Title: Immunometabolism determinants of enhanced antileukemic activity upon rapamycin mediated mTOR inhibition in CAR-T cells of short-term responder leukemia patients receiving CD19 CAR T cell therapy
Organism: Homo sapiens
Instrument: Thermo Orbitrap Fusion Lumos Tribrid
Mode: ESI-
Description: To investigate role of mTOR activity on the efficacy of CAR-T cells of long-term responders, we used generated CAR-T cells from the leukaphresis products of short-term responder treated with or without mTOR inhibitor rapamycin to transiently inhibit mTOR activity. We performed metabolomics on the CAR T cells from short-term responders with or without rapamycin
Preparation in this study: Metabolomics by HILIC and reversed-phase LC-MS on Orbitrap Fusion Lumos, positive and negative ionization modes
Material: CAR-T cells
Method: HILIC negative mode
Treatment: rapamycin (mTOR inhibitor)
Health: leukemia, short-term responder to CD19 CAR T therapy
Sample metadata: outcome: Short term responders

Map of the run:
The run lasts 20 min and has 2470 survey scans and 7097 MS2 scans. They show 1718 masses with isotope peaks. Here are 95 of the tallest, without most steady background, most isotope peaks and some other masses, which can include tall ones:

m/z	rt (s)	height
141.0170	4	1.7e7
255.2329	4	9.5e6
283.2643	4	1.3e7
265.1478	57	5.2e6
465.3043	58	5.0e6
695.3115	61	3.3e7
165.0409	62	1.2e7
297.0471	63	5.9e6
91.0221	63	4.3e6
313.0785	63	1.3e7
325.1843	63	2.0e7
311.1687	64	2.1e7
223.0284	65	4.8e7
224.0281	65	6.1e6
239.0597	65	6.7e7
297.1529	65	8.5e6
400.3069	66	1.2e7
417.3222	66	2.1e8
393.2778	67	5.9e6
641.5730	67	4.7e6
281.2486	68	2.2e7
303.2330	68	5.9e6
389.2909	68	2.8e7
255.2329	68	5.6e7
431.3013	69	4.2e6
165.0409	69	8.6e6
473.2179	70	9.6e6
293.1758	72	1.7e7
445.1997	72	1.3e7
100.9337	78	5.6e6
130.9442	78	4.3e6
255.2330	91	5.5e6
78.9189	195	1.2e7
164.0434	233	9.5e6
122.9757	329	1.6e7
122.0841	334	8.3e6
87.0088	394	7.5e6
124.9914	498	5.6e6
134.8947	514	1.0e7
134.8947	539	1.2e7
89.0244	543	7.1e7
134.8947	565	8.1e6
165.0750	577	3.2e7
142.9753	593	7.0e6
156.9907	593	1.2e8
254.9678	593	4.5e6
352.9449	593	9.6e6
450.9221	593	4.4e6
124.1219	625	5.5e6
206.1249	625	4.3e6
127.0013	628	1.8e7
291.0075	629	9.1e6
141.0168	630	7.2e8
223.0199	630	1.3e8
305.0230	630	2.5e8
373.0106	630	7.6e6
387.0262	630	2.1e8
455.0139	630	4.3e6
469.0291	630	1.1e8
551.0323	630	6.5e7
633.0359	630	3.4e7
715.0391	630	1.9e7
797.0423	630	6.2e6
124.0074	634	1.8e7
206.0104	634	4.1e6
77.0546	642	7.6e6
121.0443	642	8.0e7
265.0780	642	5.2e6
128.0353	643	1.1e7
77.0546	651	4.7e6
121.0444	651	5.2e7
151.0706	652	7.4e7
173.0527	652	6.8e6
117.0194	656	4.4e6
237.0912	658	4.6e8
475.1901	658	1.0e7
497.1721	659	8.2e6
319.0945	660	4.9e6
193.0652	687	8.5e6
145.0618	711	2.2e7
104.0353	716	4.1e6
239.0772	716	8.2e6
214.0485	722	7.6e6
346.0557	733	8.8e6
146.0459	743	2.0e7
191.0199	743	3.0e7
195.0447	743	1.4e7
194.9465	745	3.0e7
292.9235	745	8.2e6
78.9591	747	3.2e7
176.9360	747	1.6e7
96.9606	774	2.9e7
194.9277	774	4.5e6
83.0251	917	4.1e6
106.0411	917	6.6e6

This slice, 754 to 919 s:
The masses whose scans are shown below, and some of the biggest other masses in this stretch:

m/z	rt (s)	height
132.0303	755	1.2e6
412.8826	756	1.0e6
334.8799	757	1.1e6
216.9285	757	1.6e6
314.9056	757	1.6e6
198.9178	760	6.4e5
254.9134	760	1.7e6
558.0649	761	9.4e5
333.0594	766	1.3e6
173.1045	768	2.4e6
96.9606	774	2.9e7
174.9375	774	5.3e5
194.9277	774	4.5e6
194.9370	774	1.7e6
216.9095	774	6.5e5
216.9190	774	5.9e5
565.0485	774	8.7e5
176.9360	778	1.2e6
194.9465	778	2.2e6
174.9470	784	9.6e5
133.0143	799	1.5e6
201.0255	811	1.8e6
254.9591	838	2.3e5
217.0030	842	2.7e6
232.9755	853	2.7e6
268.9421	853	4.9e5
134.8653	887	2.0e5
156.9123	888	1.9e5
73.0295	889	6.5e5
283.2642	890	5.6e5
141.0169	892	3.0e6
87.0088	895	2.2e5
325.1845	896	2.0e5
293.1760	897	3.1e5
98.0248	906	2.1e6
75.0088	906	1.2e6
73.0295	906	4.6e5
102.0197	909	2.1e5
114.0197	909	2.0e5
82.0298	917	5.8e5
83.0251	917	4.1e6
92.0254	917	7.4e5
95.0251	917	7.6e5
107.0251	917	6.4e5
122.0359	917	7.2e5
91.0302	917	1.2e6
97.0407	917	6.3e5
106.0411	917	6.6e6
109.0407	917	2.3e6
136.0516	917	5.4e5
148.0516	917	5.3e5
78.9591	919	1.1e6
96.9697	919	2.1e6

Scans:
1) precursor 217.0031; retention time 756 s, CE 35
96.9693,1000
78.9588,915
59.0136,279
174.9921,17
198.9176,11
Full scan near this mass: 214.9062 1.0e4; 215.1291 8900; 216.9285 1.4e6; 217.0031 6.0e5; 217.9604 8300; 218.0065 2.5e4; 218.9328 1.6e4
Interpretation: Fragments with one fitting formula: 59.0136 C2H3O2-. Ranked ion formulas (unconfirmed): C4H11O6P2-, score 0.44. The spectrum may be mixed.

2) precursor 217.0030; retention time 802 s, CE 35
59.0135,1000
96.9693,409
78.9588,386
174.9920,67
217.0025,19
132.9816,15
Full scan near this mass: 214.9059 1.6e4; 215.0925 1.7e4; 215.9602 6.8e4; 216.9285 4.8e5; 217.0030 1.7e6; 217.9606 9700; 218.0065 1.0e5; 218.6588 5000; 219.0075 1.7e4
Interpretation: Likely inorganic or metal-containing ion. (p = 0.80)

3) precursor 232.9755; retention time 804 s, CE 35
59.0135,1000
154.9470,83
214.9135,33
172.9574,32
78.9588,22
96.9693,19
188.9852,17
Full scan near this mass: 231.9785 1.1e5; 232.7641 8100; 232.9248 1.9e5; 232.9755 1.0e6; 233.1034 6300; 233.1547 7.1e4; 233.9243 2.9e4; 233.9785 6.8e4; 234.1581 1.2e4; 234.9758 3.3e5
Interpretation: Fragments with one fitting formula: 59.0135 C2H3O2-. Ranked ion formulas (unconfirmed): C7H5O7S-, score 0.18.

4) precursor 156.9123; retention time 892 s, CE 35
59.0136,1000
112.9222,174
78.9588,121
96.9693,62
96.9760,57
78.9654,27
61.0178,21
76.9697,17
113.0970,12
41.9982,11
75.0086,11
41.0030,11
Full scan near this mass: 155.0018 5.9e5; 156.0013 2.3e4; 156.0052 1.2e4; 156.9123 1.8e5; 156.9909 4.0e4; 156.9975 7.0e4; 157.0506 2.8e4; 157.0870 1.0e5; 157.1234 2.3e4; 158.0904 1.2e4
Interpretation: No annotation. The spectrum may be mixed.

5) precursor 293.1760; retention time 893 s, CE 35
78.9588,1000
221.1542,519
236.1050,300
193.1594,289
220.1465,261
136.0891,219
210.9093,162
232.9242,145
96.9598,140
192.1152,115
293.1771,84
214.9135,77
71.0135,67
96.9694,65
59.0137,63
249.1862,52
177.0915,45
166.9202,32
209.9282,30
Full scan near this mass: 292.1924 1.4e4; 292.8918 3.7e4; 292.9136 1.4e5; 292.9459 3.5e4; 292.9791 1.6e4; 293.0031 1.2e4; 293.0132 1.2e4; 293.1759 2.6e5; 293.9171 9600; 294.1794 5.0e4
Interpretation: Ion C17H25O4-, likely [M-H]- of C17H26O4; structure open. (p = 0.96) The spectrum may be mixed.
Candidates for C17H26O4 [M-H]-, with the chance of each:
  CC(C)(C)C1=CC(O)(CCC(=O)O)C=C(C(C)(C)C)C1=O: 0.27
  2-(3,5-ditert-butyl-4-hydroxyphenoxy)propanoic acid, CC(Oc1cc(C(C)(C)C)c(O)c(C(C)(C)C)c1)C(=O)O: 0.03
  something else: 0.70
Fragment ions:
  m/z 59.0137 C2H3O2-
  m/z 71.0135 C3H3O2-
  m/z 136.0891 C9H12O-•
  m/z 177.0915 C11H13O2-
  m/z 192.1152 C12H16O2-•
  m/z 193.1594 C13H21O-
  m/z 220.1465 C14H20O2-•
  m/z 221.1542 C14H21O2- (C3H4O2 lost)
  m/z 236.1050 C13H16O4-•
  m/z 249.1862 C16H25O2- (CO2 lost)
  m/z 293.1771 precursor

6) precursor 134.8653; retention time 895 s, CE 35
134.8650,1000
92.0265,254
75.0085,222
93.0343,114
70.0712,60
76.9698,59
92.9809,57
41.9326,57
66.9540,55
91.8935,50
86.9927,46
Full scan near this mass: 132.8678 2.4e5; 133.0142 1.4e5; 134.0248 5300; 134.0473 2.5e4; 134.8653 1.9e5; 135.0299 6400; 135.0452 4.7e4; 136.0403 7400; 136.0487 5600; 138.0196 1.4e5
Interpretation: Unassigned.

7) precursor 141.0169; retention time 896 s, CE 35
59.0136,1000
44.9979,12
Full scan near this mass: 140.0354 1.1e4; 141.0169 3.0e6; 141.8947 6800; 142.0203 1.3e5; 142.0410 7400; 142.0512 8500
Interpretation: Reads as salt cluster ion (C4H6O4Na-). (p = 0.97)

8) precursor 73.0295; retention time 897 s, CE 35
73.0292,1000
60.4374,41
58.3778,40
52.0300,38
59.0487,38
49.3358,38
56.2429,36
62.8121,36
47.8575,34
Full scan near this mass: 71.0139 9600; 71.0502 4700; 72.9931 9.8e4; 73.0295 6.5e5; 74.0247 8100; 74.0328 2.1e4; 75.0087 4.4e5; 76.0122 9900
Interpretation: Composition C3H5O2-; not identified further. A better scan would help confirm this.

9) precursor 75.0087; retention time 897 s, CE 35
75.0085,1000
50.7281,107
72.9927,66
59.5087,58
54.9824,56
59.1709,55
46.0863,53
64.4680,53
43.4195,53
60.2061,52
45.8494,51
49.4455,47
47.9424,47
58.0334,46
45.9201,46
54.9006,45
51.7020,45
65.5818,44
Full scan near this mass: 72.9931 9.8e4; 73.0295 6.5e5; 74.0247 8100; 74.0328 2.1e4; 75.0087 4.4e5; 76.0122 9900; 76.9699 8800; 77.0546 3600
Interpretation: Composition C2H3O3-; not identified further.

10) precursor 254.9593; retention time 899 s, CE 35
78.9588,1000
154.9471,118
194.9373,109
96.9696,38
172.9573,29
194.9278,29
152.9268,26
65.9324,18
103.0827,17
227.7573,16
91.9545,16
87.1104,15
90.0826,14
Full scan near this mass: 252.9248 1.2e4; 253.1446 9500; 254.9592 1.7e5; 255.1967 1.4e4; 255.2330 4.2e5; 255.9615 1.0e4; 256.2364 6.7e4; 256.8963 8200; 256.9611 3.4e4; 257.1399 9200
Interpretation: Likely inorganic or metal-containing ion. (p = 0.80) The spectrum may be mixed.

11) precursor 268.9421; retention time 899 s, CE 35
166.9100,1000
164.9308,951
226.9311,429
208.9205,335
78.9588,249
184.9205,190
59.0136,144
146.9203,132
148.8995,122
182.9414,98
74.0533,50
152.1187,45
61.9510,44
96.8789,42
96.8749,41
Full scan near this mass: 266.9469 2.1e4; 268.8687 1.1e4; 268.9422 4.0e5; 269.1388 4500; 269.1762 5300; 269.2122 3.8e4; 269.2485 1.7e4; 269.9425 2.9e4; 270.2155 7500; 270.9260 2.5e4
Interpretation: Likely inorganic or metal-containing ion. (p = 0.80)

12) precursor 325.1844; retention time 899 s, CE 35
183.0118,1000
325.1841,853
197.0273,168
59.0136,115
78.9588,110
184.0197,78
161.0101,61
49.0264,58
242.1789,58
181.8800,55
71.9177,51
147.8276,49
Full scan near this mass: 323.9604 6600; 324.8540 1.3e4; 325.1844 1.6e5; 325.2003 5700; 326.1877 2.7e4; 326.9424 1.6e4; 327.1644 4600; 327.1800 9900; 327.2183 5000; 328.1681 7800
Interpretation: [M-H]- of C18H30O3S; a weak lead is 4-dodecan-6-ylbenzenesulfonic acid, CCCCCCC(CCCCC)c1ccc(S(=O)(=O)O)cc1 or something close to it. (p = 0.52). Likely class: Benzene and substituted derivatives.
Fragment ions:
  m/z 59.0136 C2H3O2-
  m/z 183.0118 C8H7O3S-
  m/z 197.0273 C9H9O3S-
  m/z 325.1841 precursor

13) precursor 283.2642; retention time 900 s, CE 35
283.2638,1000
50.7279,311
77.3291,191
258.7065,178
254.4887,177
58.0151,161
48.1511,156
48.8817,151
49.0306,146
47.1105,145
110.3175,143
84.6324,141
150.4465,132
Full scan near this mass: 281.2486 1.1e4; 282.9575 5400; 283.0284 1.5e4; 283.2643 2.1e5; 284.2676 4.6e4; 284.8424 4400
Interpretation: Composition C18H35O2-; not identified further. A better scan would help confirm this. Much of the strong signal is not assigned to this ion.

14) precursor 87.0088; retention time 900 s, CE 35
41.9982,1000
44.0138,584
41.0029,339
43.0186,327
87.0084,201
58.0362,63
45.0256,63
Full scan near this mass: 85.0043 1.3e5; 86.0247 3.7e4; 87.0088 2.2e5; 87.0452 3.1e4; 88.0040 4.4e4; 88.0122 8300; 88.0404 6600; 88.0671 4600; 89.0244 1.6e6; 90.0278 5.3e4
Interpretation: Composition C3H3O3-; not identified further. Much of the strong signal is not assigned to this ion.

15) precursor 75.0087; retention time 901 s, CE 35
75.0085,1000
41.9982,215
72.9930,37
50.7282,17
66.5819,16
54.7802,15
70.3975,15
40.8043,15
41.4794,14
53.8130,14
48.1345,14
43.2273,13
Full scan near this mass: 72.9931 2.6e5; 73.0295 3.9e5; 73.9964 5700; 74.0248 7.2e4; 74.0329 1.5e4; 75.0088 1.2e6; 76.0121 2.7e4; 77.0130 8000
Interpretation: Composition C2H3O3-; not identified further.

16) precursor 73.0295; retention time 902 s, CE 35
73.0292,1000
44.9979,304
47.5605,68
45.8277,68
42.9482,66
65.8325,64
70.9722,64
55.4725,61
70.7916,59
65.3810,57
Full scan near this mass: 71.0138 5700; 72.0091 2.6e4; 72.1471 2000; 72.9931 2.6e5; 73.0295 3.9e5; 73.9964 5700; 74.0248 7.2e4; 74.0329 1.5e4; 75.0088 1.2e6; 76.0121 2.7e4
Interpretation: Composition C3H5O2-; not identified further. Possibly formed in the source.

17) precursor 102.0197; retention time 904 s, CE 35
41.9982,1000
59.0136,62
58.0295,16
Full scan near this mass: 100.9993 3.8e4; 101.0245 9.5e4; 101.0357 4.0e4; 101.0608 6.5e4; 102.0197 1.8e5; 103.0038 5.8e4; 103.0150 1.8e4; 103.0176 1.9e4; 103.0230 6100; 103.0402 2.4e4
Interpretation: Composition C3H4NO3-; not identified further. (p = 0.97).
Fragment ions:
  m/z 41.9982 CNO- (C2H4O2 lost)
  m/z 59.0136 C2H3O2- (HNCO lost)

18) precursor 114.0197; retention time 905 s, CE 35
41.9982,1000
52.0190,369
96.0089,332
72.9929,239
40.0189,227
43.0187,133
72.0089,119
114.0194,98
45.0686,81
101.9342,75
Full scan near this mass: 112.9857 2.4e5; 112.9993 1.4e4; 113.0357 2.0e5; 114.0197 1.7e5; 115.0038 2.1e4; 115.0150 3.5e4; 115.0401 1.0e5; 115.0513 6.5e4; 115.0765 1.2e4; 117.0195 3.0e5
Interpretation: Ion C4H4NO3-, likely [M-H]- of C4H5NO3; structure open. (p = 0.99).
Candidates for C4H5NO3 [M-H]-, with the chance of each:
  3-cyano-2-hydroxypropanoic acid, N#CCC(O)C(=O)O (in silico): 0.14
  N=C1CC(O)C(=O)O1 (in silico): 0.03
  something else: 0.83
Fragment ions:
  m/z 40.0189 C2H2N- (C2H2O3 lost)
  m/z 41.9982 CNO- (C3H4O2 lost)
  m/z 43.0187 C2H3O- (C2HNO2 lost)
  m/z 52.0190 C3H2N- (CH2O3 lost)
  m/z 72.0089 C2H2NO2- (C2H2O lost)
  m/z 72.9929 C2HO3- (C2H3N lost)
  m/z 96.0089 C4H2NO2- (H2O lost)
  m/z 114.0194 precursor

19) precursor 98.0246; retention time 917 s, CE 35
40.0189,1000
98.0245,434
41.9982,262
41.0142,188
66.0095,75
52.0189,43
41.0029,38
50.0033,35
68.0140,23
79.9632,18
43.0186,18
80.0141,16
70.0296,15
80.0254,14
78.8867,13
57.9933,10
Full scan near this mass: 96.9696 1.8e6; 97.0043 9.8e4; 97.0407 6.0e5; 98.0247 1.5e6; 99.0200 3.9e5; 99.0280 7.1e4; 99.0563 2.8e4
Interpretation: Composition C4H4NO2-; not identified further. (p = 1.00).
Fragment ions:
  m/z 40.0189 C2H2N- (C2H2O2 lost)
  m/z 41.9982 CNO- (C3H4O lost)
  m/z 52.0189 C3H2N- (CH2O2 lost)
  m/z 98.0245 precursor

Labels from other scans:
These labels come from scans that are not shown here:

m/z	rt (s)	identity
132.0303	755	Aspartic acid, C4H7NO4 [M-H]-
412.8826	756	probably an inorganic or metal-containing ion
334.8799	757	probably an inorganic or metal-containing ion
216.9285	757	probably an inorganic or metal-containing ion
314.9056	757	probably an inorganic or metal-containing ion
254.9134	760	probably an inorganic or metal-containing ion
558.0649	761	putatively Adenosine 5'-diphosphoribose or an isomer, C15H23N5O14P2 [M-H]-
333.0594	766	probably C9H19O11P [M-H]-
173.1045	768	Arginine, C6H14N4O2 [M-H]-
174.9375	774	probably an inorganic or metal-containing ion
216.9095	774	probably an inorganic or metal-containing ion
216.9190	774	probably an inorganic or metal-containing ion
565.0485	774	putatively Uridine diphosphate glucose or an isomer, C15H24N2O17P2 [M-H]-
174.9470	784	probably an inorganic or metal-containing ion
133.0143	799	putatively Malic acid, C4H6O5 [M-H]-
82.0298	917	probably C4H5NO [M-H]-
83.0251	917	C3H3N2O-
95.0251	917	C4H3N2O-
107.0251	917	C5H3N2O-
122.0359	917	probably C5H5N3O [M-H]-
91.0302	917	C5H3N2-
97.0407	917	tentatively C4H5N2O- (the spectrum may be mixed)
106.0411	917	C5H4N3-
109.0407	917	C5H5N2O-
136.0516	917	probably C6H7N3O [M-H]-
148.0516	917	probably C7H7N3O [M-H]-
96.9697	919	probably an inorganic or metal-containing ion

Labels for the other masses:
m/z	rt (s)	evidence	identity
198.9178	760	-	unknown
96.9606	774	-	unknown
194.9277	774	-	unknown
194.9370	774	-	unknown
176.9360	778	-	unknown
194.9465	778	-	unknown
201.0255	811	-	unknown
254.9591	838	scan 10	probably an inorganic or metal-containing ion
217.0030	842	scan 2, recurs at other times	probably an inorganic or metal-containing ion (perhaps background, or a peak's tail)
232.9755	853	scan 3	unknown
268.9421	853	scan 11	probably an inorganic or metal-containing ion
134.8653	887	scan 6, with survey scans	probably an isotope peak of 132.8679
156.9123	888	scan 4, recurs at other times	unknown (perhaps background, or a peak's tail)
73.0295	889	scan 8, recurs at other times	probably C3H5O2- (perhaps background, or a peak's tail)
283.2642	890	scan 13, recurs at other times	probably C18H35O2- (the spectrum may be mixed) (perhaps background, or a peak's tail)
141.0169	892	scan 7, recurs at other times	probably a salt cluster ion (perhaps background, or a peak's tail)
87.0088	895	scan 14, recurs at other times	probably C3H3O3- (the spectrum may be mixed) (perhaps background, or a peak's tail)
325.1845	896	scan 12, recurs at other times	tentatively 4-dodecan-6-ylbenzenesulfonic acid or an isomer, C18H30O3S [M-H]-, usually a lab contaminant (perhaps background, or a peak's tail)
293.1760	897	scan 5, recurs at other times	probably C17H26O4 [M-H]- (the spectrum may be mixed) (perhaps background, or a peak's tail)
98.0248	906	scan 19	C4H4NO2-
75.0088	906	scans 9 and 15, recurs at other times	probably C2H3O3- (perhaps background, or a peak's tail)
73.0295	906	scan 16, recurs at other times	probably C3H5O2- (perhaps background, or a peak's tail)
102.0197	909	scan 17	C3H4NO3-
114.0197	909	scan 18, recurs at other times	probably C4H5NO3 [M-H]- (perhaps background, or a peak's tail)
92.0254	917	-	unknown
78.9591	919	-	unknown